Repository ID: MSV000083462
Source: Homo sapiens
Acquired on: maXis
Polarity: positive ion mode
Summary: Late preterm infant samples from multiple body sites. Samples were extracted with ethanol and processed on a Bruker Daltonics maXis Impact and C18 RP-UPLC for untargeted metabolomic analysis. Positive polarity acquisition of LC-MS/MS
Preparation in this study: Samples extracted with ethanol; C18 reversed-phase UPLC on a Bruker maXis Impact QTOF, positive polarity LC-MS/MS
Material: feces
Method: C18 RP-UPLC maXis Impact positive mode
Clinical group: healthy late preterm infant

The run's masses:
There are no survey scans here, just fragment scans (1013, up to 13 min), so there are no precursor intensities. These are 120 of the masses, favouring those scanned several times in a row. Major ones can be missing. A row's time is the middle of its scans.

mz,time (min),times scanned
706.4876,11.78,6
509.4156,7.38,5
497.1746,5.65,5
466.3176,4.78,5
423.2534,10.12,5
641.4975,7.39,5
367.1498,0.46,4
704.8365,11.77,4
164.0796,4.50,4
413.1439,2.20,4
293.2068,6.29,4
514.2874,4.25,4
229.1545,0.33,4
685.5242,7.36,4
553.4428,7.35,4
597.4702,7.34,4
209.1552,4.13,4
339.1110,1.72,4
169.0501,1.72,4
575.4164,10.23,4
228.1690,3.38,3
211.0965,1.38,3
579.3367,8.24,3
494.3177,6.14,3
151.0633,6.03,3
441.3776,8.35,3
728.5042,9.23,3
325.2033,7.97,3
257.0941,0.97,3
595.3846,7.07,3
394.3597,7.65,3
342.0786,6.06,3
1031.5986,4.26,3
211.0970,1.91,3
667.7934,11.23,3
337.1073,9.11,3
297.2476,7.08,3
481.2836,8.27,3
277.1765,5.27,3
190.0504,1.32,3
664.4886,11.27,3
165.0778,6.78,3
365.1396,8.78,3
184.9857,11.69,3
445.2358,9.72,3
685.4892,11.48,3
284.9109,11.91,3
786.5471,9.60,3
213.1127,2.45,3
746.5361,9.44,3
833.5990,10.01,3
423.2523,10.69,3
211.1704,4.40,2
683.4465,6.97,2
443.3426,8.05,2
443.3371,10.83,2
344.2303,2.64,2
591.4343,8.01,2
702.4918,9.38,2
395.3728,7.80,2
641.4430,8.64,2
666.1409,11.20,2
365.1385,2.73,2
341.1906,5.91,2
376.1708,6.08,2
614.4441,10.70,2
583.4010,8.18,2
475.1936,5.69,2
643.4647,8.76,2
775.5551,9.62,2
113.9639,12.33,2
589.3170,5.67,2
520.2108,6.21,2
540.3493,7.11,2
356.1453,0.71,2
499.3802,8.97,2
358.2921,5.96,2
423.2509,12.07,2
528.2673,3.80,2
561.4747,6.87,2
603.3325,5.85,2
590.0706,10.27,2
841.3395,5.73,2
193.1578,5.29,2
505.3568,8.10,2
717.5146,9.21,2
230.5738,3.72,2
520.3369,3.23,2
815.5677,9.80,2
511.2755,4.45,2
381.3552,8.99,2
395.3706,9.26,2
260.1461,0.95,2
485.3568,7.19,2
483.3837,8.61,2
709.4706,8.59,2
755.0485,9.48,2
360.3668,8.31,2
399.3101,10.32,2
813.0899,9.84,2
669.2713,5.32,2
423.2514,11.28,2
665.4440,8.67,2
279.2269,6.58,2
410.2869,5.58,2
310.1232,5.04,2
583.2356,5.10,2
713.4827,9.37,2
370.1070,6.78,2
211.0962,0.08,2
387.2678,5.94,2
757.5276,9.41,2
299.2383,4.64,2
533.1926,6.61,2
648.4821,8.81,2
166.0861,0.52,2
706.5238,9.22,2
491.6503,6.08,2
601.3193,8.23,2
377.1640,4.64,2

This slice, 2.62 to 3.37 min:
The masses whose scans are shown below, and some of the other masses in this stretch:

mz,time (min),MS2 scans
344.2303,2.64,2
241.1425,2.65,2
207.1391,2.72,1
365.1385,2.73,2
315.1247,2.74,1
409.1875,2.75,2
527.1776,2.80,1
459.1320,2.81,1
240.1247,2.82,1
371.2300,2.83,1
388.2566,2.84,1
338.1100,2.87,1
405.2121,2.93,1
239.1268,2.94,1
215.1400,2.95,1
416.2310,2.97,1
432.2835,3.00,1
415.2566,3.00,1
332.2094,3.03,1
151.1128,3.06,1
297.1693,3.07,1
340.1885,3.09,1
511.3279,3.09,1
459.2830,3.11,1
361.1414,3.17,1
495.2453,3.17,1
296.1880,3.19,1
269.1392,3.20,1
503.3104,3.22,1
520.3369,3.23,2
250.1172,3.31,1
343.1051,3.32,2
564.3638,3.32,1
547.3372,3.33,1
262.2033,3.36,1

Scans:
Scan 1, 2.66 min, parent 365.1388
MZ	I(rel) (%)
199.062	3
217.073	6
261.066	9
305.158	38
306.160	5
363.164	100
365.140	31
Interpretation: Best ion formula, uncertain: C20H22NaO5+. This ion alone may not settle the call. Much of the strong signal is not assigned to this ion.

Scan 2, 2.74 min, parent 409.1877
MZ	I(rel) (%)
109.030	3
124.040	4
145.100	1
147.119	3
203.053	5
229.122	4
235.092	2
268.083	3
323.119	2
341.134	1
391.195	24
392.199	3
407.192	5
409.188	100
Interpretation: Best ion formula, uncertain: C19H30NaO8+. A better scan would help confirm this.

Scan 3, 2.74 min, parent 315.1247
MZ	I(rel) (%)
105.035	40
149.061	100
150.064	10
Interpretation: [M+H]+ of C18H18O5; probably Diethylene glycol dibenzoate, O=C(OCCOCCOC(=O)c1ccccc1)c1ccccc1 or a near isomer. (p = 0.89).
Peaks:
  m/z 105.035 C7H5O+
  m/z 149.061 C9H9O2+
Structure candidates for C18H18O5 [M+H]+, most likely first:
  Diethylene glycol dibenzoate, O=C(OCCOCCOC(=O)c1ccccc1)c1ccccc1 48%
  other 52%

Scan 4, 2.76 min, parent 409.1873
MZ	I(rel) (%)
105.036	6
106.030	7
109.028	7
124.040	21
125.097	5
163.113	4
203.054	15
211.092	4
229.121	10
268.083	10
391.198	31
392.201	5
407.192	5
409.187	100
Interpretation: Best ion formula, uncertain: C19H30NaO8+. A better scan would help confirm this.

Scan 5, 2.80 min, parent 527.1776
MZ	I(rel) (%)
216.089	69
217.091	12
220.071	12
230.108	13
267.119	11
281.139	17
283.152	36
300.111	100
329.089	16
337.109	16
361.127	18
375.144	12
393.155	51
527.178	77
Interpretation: Best ion formula, uncertain: C22H32NaO13+. (p = 0.66).
Structure candidates for C22H32O13 [M+Na]+, most likely first:
  COc1cc(CC(O)CO)ccc1OC1OC(COC(=O)CC(C)(O)CC(=O)O)C(O)C(O)C1O (in silico) 15%
  other 85%

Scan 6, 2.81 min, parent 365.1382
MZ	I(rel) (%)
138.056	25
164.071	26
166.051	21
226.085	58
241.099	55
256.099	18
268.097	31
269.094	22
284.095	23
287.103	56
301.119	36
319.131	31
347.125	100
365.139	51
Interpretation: Best ion formula, uncertain: C17H21N2O7+. This ion alone may not settle the call. (p = 0.87).
Peaks:
  m/z 138.056 C7H8NO2+
  m/z 164.071 C9H10NO2+
  m/z 166.051 C8H8NO3+
  m/z 226.085 C14H12NO2+
  m/z 241.099 C14H13N2O2+
  m/z 256.099 C15H14NO3+
  m/z 268.097 C16H14NO3+
  m/z 269.094 C15H13N2O3+
  m/z 284.095 C16H14NO4+
  m/z 287.103 C15H15N2O4+ (C2H6O3 lost)
  m/z 301.119 C16H17N2O4+ (CH2O2 + H2O lost)
  m/z 319.131 C16H19N2O5+ (CH2O2 lost)
  m/z 347.125 C17H19N2O6+ (H2O lost)
  m/z 365.139 C17H21N2O7+ precursor

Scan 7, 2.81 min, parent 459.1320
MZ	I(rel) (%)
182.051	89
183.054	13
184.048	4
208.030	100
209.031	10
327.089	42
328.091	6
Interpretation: [M+H]+ of C16H22N6O8S, probably CSc1nc(NC(=O)NC(C(=O)O)C(C)O)c2ncn(C3OC(CO)C(O)C3O)c2n1. (p = 0.74). Likely class: Purine nucleosides.
Peaks:
  m/z 327.089 C11H15N6O4S+
Structure candidates for C16H22N6O8S [M+H]+, most likely first:
  CSc1nc(NC(=O)NC(C(=O)O)C(C)O)c2ncn(C3OC(CO)C(O)C3O)c2n1 74%
  other 26%

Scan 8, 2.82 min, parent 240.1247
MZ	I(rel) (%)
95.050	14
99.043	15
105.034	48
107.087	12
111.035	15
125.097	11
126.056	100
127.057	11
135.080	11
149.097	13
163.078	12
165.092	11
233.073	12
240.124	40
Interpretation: Best ion formula, uncertain: C12H18NO4+. A better scan would help confirm this. (p = 0.86).
Peaks:
  m/z 95.050 C6H7O+
  m/z 99.043 C5H7O2+
  m/z 105.034 C7H5O+
  m/z 107.087 C8H11+
  m/z 125.097 C8H13O+
  m/z 126.056 C6H8NO2+
  m/z 135.080 C9H11O+
  m/z 149.097 C10H13O+ (C2H5NO3 lost)
  m/z 163.078 C10H11O2+ (C2H7NO2 lost)
  m/z 165.092 C10H13O2+ (C2H5NO2 lost)
  m/z 240.124 C12H18NO4+ precursor
Structure candidates for C12H17NO4 [M+H]+, most likely first:
  6-(3-hydroxy-2-methyl-4-oxo-1-pyridinyl)hexanoic acid, Cc1c(O)c(=O)ccn1CCCCCC(=O)O 15%
  other 85%

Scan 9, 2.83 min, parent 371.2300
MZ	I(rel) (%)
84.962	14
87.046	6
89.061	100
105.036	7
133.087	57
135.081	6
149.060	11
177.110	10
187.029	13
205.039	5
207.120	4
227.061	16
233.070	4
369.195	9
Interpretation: [M+H]+ of C16H34O9, probably Octaethylene glycol, OCCOCCOCCOCCOCCOCCOCCOCCO. (p = 0.87).
Peaks:
  m/z 87.046 C4H7O2+
  m/z 89.061 C4H9O2+
  m/z 105.036 C7H5O+
  m/z 133.087 C6H13O3+
  m/z 135.081 C9H11O+
  m/z 149.060 C9H9O2+
Structure candidates for C16H34O9 [M+H]+, most likely first:
  Octaethylene glycol, OCCOCCOCCOCCOCCOCCOCCOCCO 87%
  other 13%

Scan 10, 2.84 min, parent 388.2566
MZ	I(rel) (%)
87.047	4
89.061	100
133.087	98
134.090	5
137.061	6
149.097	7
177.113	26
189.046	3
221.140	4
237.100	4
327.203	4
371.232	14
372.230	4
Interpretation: Appears at about the same time as scan 9, and the two masses fit one molecule, C16H34O9, as [M+H]+ there and [M+NH4]+ here. [M+NH4]+ of C16H34O9, probably Octaethylene glycol, OCCOCCOCCOCCOCCOCCOCCOCCO. (p = 0.88). Likely class: Organooxygen compounds.
Peaks:
  m/z 89.061 C4H9O2+
  m/z 133.087 C6H13O3+
  m/z 137.061 C8H9O2+
  m/z 149.097 C10H13O+
  m/z 177.113 C8H17O4+
  m/z 327.203 C14H31O8+ (C2H7NO lost)
  m/z 371.232 C16H35O9+ (NH3 lost)
Structure candidates for C16H34O9 [M+NH4]+, most likely first:
  Octaethylene glycol, OCCOCCOCCOCCOCCOCCOCCOCCO 88%
  other 12%

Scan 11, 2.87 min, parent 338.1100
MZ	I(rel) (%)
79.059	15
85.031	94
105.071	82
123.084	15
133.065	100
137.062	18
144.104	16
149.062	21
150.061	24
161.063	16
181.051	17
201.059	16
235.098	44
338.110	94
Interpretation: [M+Na]+ of C18H18O5, probably Diethylene glycol dibenzoate, O=C(OCCOCCOC(=O)c1ccccc1)c1ccccc1. What was isolated is the M+1 isotope of that ion. (p = 0.73)

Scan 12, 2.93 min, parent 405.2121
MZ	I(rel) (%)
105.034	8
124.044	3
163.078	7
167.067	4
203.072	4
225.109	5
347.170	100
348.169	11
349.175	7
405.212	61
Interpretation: Best ion formula, uncertain: C17H34NaO9+. This ion alone may not settle the call. (p = 0.68).
Peaks:
  m/z 105.034 C7H5O+
  m/z 163.078 C10H11O2+
  m/z 225.109 C10H18NaO4+
  m/z 405.212 C17H34NaO9+ precursor

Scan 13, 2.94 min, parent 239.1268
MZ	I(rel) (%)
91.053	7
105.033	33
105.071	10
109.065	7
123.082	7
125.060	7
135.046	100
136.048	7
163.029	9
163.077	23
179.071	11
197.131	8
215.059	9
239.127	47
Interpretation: Best ion formula, uncertain: C13H19O4+. A better scan would help confirm this. (p = 0.70).
Peaks:
  m/z 91.053 C7H7+
  m/z 105.033 C7H5O+
  m/z 105.071 C8H9+
  m/z 109.065 C7H9O+
  m/z 123.082 C8H11O+
  m/z 125.060 C7H9O2+
  m/z 135.046 C8H7O2+
  m/z 163.077 C10H11O2+ (C3H8O2 lost)
  m/z 179.071 C10H11O3+ (C3H8O lost)
  m/z 239.127 C13H19O4+ precursor

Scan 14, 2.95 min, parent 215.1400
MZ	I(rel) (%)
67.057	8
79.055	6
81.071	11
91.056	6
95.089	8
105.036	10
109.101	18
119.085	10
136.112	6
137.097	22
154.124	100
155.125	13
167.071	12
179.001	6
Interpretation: Best ion formula, uncertain: C10H19N2O3+. (p = 0.63).
Peaks:
  m/z 79.055 C6H7+
  m/z 81.071 C6H9+
  m/z 91.056 C7H7+
  m/z 105.036 C7H5O+
  m/z 109.101 C8H13+
  m/z 119.085 C9H11+
  m/z 136.112 C9H14N+ (CH5NO3 lost)
  m/z 137.097 C9H13O+ (CH6N2O2 lost)
  m/z 154.124 C9H16NO+ (CH3NO2 lost)
Structure candidates for C10H18N2O3 [M+H]+, most likely first:
  2-[1-[(carbamoylamino)methyl]cyclohexyl]acetic acid, NC(=O)NCC1(CC(=O)O)CCCCC1 23%
  other 77%

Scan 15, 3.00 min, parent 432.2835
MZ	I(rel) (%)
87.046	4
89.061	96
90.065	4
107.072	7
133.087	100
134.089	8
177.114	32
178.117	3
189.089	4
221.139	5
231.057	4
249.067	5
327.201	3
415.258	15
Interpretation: [M+NH4]+ of C18H38O10, probably Nonaethylene glycol, OCCOCCOCCOCCOCCOCCOCCOCCOCCO. (p = 0.85). Likely class: Organooxygen compounds.
Peaks:
  m/z 87.046 C4H7O2+
  m/z 89.061 C4H9O2+
  m/z 107.072 C4H11O3+
  m/z 133.087 C6H13O3+
  m/z 177.114 C8H17O4+
  m/z 221.139 C10H21O5+
  m/z 415.258 C18H39O10+ (NH3 lost)
Structure candidates for C18H38O10 [M+NH4]+, most likely first:
  Nonaethylene glycol, OCCOCCOCCOCCOCCOCCOCCOCCOCCO 85%
  other 15%

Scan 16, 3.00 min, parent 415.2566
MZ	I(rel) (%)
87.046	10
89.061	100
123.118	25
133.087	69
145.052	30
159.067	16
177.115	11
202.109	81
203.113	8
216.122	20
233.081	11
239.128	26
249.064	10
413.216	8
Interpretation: Elutes with scan 15, and the two masses fit one molecule, C18H38O10, as [M+NH4]+ there and [M+H]+ here. [M+H]+ of C18H38O10, probably Nonaethylene glycol, OCCOCCOCCOCCOCCOCCOCCOCCOCCO. (p = 0.76).
Peaks:
  m/z 89.061 C4H9O2+
  m/z 123.118 C9H15+
  m/z 133.087 C6H13O3+
  m/z 145.052 C6H9O4+
  m/z 159.067 C7H11O4+
  m/z 177.115 C8H17O4+
Structure candidates for C18H38O10 [M+H]+, most likely first:
  Nonaethylene glycol, OCCOCCOCCOCCOCCOCCOCCOCCOCCO 76%
  other 24%

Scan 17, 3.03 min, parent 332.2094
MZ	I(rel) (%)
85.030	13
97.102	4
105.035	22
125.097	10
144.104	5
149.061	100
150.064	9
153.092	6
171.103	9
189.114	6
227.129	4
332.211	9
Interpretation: Ion formula C16H30NO6+; adduct and structure open. A better scan would help confirm this. (p = 0.97).
Peaks:
  m/z 85.030 C4H5O2+
  m/z 97.102 C7H13+
  m/z 105.035 C7H5O+
  m/z 125.097 C8H13O+
  m/z 144.104 C7H14NO2+
  m/z 149.061 C9H9O2+
  m/z 153.092 C9H13O2+
  m/z 171.103 C9H15O3+
  m/z 189.114 C9H17O4+
  m/z 227.129 C12H19O4+
  m/z 332.211 C16H30NO6+ precursor

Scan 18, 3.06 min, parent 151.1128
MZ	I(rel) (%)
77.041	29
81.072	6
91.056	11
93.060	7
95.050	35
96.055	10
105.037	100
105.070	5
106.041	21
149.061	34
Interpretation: C10H15O+; most likely C10H14O as [M+H]+. No structure assigned. Much of the strong signal is not assigned to this ion.

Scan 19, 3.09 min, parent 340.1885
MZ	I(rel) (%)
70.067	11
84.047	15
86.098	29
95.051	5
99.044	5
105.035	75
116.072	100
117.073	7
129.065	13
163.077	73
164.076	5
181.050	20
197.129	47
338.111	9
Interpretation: C16H26N3O5+; most likely C16H25N3O5 as [M+H]+. No structure assigned. (p = 0.75).
Peaks:
  m/z 86.098 C5H12N+
  m/z 95.051 C6H7O+
  m/z 99.044 C5H7O2+
  m/z 105.035 C7H5O+
  m/z 116.072 C5H10NO2+
  m/z 129.065 C5H9N2O2+
  m/z 163.077 C10H11O2+
  m/z 181.050 C9H9O4+
  m/z 197.129 C10H17N2O2+
Structure candidates for C16H25N3O5 [M+H]+, most likely first:
  CCC(C)C(NC(=O)C1CCC(=O)N1)C(=O)N1CCCC1C(=O)O 33%
  CC(C)CC(NC(=O)C1CCC(=O)N1)C(=O)N1CCCC1C(=O)O 9%
  other 58%

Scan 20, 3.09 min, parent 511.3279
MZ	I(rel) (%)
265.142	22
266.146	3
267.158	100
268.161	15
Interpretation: Ion formula C26H48NaO8+; adduct and structure open. A better scan would help confirm this. (p = 0.96)

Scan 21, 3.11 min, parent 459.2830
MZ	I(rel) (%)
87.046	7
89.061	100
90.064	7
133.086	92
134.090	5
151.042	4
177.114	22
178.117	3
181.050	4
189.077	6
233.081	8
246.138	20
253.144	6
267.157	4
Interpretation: [M+H]+ of C20H42O11, probably decaethylene glycol, OCCOCCOCCOCCOCCOCCOCCOCCOCCOCCO. (p = 0.84).
Peaks:
  m/z 87.046 C4H7O2+
  m/z 89.061 C4H9O2+
  m/z 133.086 C6H13O3+
  m/z 177.114 C8H17O4+
  m/z 189.077 C8H13O5+
  m/z 233.081 C13H13O4+
Structure candidates for C20H42O11 [M+H]+, most likely first:
  decaethylene glycol, OCCOCCOCCOCCOCCOCCOCCOCCOCCOCCO 84%
  other 16%

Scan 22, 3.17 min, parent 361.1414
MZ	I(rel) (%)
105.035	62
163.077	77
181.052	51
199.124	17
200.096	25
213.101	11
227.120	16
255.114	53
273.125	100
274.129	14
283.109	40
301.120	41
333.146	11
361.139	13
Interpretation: Best ion formula, uncertain: C18H21N2O6+. (p = 0.68).
Peaks:
  m/z 105.035 C7H5O+
  m/z 163.077 C10H11O2+
  m/z 181.052 C9H9O4+
  m/z 199.124 C13H15N2+
  m/z 227.120 C14H15N2O+
  m/z 255.114 C15H15N2O2+
  m/z 273.125 C15H17N2O3+ (C3H4O3 lost)
  m/z 283.109 C16H15N2O3+ (C2H6O3 lost)
  m/z 301.120 C16H17N2O4+ (C2H4O2 lost)
  m/z 333.146 C17H21N2O5+ (CO lost)
  m/z 361.139 C18H21N2O6+ precursor
Structure candidates for C18H20N2O6 [M+H]+, most likely first:
  Cc1c(C=O)[nH]c(-c2[nH]c(C=O)c(C)c2CCC(=O)O)c1CCC(=O)O (in silico) 11%
  other 89%

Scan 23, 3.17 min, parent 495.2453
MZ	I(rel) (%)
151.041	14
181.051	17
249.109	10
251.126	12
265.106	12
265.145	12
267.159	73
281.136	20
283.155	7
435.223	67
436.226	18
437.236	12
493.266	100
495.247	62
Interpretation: Best ion formula, uncertain: C20H40NaO12+. A better scan would help confirm this. (p = 0.74).
Peaks:
  m/z 151.041 C8H7O3+
  m/z 181.051 C9H9O4+
  m/z 283.155 C13H24NaO5+
  m/z 435.223 C18H36NaO10+ (C2H4O2 lost)
  m/z 495.247 C20H40NaO12+ precursor

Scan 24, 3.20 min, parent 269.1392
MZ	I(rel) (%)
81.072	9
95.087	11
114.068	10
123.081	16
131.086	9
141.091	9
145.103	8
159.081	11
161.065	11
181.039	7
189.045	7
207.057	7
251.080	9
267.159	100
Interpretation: Best ion formula, uncertain: C14H21O5+. A better scan would help confirm this. Much of the strong signal is not assigned to this ion.

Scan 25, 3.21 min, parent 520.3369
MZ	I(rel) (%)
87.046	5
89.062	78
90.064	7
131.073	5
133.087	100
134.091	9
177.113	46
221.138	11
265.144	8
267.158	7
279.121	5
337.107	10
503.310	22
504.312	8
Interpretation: [M+NH4]+ of C22H46O12, probably undecaethylene glycol, OCCOCCOCCOCCOCCOCCOCCOCCOCCOCCOCCO. (p = 0.83). Likely class: Organooxygen compounds.
Peaks:
  m/z 87.046 C4H7O2+
  m/z 89.062 C4H9O2+
  m/z 133.087 C6H13O3+
  m/z 177.113 C8H17O4+
  m/z 221.138 C10H21O5+
  m/z 265.144 C15H21O4+
  m/z 267.158 C15H23O4+
  m/z 503.310 C22H47O12+ (NH3 lost)
Structure candidates for C22H46O12 [M+NH4]+, most likely first:
  undecaethylene glycol, OCCOCCOCCOCCOCCOCCOCCOCCOCCOCCOCCO 83%
  other 17%

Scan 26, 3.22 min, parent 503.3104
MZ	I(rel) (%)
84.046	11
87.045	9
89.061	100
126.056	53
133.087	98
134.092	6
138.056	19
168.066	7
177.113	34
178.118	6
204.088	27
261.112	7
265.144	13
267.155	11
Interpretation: Comes out with scan 25, and together they fit one molecule, C22H46O12, as [M+NH4]+ there and [M+H]+ here. [M+H]+ of C22H46O12, probably undecaethylene glycol, OCCOCCOCCOCCOCCOCCOCCOCCOCCOCCOCCO. (p = 0.88). Likely class: Organooxygen compounds.
Peaks:
  m/z 87.045 C4H7O2+
  m/z 89.061 C4H9O2+
  m/z 133.087 C6H13O3+
  m/z 177.113 C8H17O4+
  m/z 261.112 C15H17O4+
  m/z 265.144 C15H21O4+
Structure candidates for C22H46O12 [M+H]+, most likely first:
  undecaethylene glycol, OCCOCCOCCOCCOCCOCCOCCOCCOCCOCCOCCO 88%
  other 12%

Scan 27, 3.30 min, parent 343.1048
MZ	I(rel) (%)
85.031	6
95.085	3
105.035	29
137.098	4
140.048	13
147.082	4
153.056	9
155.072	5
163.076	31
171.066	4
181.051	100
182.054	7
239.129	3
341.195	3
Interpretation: Tentatively COc1cc(C(=O)OCC2OC(O)C(O)C(O)C2O)cc(OC)c1O or a related isomer (C15H20O10, [M+H-H2O]+). (p = 0.51).
Peaks:
  m/z 85.031 C4H5O2+
  m/z 105.035 C7H5O+
  m/z 137.098 C9H13O+
  m/z 153.056 C8H9O3+
  m/z 155.072 C8H11O3+
  m/z 163.076 C10H11O2+
  m/z 171.066 C8H11O4+
  m/z 181.051 C9H9O4+
Structure candidates for C15H20O10 [M+H-H2O]+, most likely first:
  COc1cc(C(=O)OCC2OC(O)C(O)C(O)C2O)cc(OC)c1O 30%
  Benzoic acid + 1O, 2MeO, O-Hex, COc1cc(C(=O)OC2OC(CO)C(O)C(O)C2O)cc(OC)c1O 8%
  COc1cc(C(=O)OC2C(O)OC(CO)C(O)C2O)cc(OC)c1O 5%
  COc1cc(C(=O)OC2C(O)C(O)OC(CO)C2O)cc(OC)c1O (in silico) 4%
  other 53%

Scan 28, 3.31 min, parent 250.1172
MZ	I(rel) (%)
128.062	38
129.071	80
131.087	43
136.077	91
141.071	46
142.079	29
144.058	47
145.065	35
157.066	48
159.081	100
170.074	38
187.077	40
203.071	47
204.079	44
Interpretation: Ion formula C14H17O4+; adduct and structure open. What was isolated is the M+1 isotope of that ion. (p = 0.92)

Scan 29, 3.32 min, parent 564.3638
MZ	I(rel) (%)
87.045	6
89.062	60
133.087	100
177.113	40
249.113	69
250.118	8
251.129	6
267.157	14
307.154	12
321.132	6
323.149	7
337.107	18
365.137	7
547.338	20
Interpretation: [M+NH4]+ of C24H50O13, probably dodecaethylene glycol, OCCOCCOCCOCCOCCOCCOCCOCCOCCOCCOCCOCCO. (p = 0.82).
Peaks:
  m/z 87.045 C4H7O2+
  m/z 89.062 C4H9O2+
  m/z 133.087 C6H13O3+
  m/z 177.113 C8H17O4+
  m/z 249.113 C14H17O4+
  m/z 251.129 C14H19O4+
  m/z 307.154 C17H23O5+
  m/z 547.338 C24H51O13+ (NH3 lost)
Structure candidates for C24H50O13 [M+NH4]+, most likely first:
  dodecaethylene glycol, OCCOCCOCCOCCOCCOCCOCCOCCOCCOCCOCCOCCO 82%
  other 18%

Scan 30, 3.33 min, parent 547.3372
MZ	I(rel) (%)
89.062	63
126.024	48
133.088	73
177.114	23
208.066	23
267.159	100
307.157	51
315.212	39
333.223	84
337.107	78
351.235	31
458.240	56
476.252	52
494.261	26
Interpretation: Elutes with scan 29, and the two masses fit one molecule, C24H50O13, as [M+NH4]+ there and [M+H]+ here. [M+H]+ of C24H50O13, probably dodecaethylene glycol, OCCOCCOCCOCCOCCOCCOCCOCCOCCOCCOCCOCCO. A better scan would help confirm this. (p = 0.76).
Peaks:
  m/z 89.062 C4H9O2+
  m/z 133.088 C6H13O3+
  m/z 177.114 C8H17O4+
  m/z 267.159 C15H23O4+
Structure candidates for C24H50O13 [M+H]+, most likely first:
  dodecaethylene glycol, OCCOCCOCCOCCOCCOCCOCCOCCOCCOCCOCCOCCO 76%
  OCCOCCOCCOCCOCCOCCCCOCCOCCOCCOCCOCCOO 6%
  other 18%

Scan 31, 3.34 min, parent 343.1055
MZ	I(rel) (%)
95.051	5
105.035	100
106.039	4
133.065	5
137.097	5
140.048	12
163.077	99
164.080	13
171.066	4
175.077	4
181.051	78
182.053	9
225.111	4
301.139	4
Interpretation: Tentatively COc1cc(C(=O)OCC2OC(O)C(O)C(O)C2O)cc(OC)c1O or a related isomer (C15H20O10, [M+H-H2O]+). (p = 0.51).
Peaks:
  m/z 95.051 C6H7O+
  m/z 105.035 C7H5O+
  m/z 133.065 C9H9O+
  m/z 137.097 C9H13O+
  m/z 163.077 C10H11O2+
  m/z 181.051 C9H9O4+
  m/z 225.111 C12H17O4+
Structure candidates for C15H20O10 [M+H-H2O]+, most likely first:
  COc1cc(C(=O)OCC2OC(O)C(O)C(O)C2O)cc(OC)c1O 30%
  Benzoic acid + 1O, 2MeO, O-Hex, COc1cc(C(=O)OC2OC(CO)C(O)C(O)C2O)cc(OC)c1O 8%
  COc1cc(C(=O)OC2C(O)OC(CO)C(O)C2O)cc(OC)c1O 5%
  COc1cc(C(=O)OC2C(O)C(O)OC(CO)C2O)cc(OC)c1O (in silico) 4%
  other 53%

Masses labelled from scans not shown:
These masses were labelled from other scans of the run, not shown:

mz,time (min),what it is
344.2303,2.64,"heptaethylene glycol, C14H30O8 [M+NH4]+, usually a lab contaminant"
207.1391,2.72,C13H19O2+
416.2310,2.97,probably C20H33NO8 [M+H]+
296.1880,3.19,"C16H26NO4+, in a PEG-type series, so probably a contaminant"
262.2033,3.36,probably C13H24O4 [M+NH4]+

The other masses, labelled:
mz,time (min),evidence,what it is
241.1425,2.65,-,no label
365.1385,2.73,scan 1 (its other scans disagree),tentatively C20H22NaO5+ (the spectrum may be mixed)
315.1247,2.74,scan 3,"likely Diethylene glycol dibenzoate or an isomer, C18H18O5 [M+H]+, usually a lab contaminant"
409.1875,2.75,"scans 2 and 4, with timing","tentatively C19H30NaO8+, though it may just be [M+K]+ of the molecule that gives 371.2300 (likely Octaethylene glycol), usually a lab contaminant"
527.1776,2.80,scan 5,tentatively C22H32NaO13+
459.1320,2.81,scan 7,"likely CSc1nc(NC(=O)NC(C(=O)O)C(C)O)c2ncn(C3OC(CO)C(O)C3O)c2n1, C16H22N6O8S [M+H]+"
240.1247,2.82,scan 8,tentatively C12H18NO4+
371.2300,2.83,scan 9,"likely Octaethylene glycol, C16H34O9 [M+H]+, usually a lab contaminant"
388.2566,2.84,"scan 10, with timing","probably [M+NH4]+ of the molecule that gives 371.2300 (likely Octaethylene glycol), usually a lab contaminant"
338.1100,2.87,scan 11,perhaps an isotope peak of C18H18NaO5+
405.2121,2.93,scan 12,tentatively C17H34NaO9+
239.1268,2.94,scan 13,tentatively C13H19O4+
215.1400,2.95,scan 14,tentatively C10H19N2O3+
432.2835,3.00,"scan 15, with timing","probably [M+NH4]+ of the molecule that gives 415.2566 (likely Nonaethylene glycol), usually a lab contaminant"
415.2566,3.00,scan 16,"likely Nonaethylene glycol, C18H38O10 [M+H]+, usually a lab contaminant"
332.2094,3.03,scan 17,probably C16H30NO6+
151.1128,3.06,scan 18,probably C10H14O [M+H]+ (the spectrum may be mixed)
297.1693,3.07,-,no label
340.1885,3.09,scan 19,probably C16H25N3O5 [M+H]+
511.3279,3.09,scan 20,probably C26H48NaO8+
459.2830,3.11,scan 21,"likely decaethylene glycol, C20H42O11 [M+H]+, usually a lab contaminant"
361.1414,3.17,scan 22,tentatively C18H21N2O6+
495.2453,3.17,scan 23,tentatively C20H40NaO12+
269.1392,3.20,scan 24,tentatively C14H21O5+ (the spectrum may be mixed)
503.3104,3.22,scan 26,"likely undecaethylene glycol, C22H46O12 [M+H]+, usually a lab contaminant"
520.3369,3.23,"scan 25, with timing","probably [M+NH4]+ of the molecule that gives 503.3104 (likely undecaethylene glycol), usually a lab contaminant"
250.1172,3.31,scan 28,perhaps an isotope peak of C14H17O4+
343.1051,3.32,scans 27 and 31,"tentatively COc1cc(C(=O)OCC2OC(O)C(O)C(O)C2O)cc(OC)c1O or an isomer, C15H20O10 [M+H-H2O]+"
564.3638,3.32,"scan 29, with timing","probably [M+NH4]+ of the molecule that gives 547.3372 (likely dodecaethylene glycol), usually a lab contaminant"
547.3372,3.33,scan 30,"likely dodecaethylene glycol, C24H50O13 [M+H]+, usually a lab contaminant"

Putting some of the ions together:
- At 2.83 min, 2 masses probably come from one molecule, likely Octaethylene glycol (C16H34O9), usually a lab contaminant: 371.2300 [M+H]+ and 388.2566 [M+NH4]+.
- At 3.00 min, 2 masses probably come from one molecule, likely Nonaethylene glycol (C18H38O10), usually a lab contaminant: 415.2566 [M+H]+ and 432.2835 [M+NH4]+.
- At 3.22 min, 2 masses probably come from one molecule, likely undecaethylene glycol (C22H46O12), usually a lab contaminant: 503.3104 [M+H]+ and 520.3369 [M+NH4]+.
- At 3.33 min, 2 masses probably come from one molecule, likely dodecaethylene glycol (C24H50O13), usually a lab contaminant: 547.3372 [M+H]+ and 564.3638 [M+NH4]+.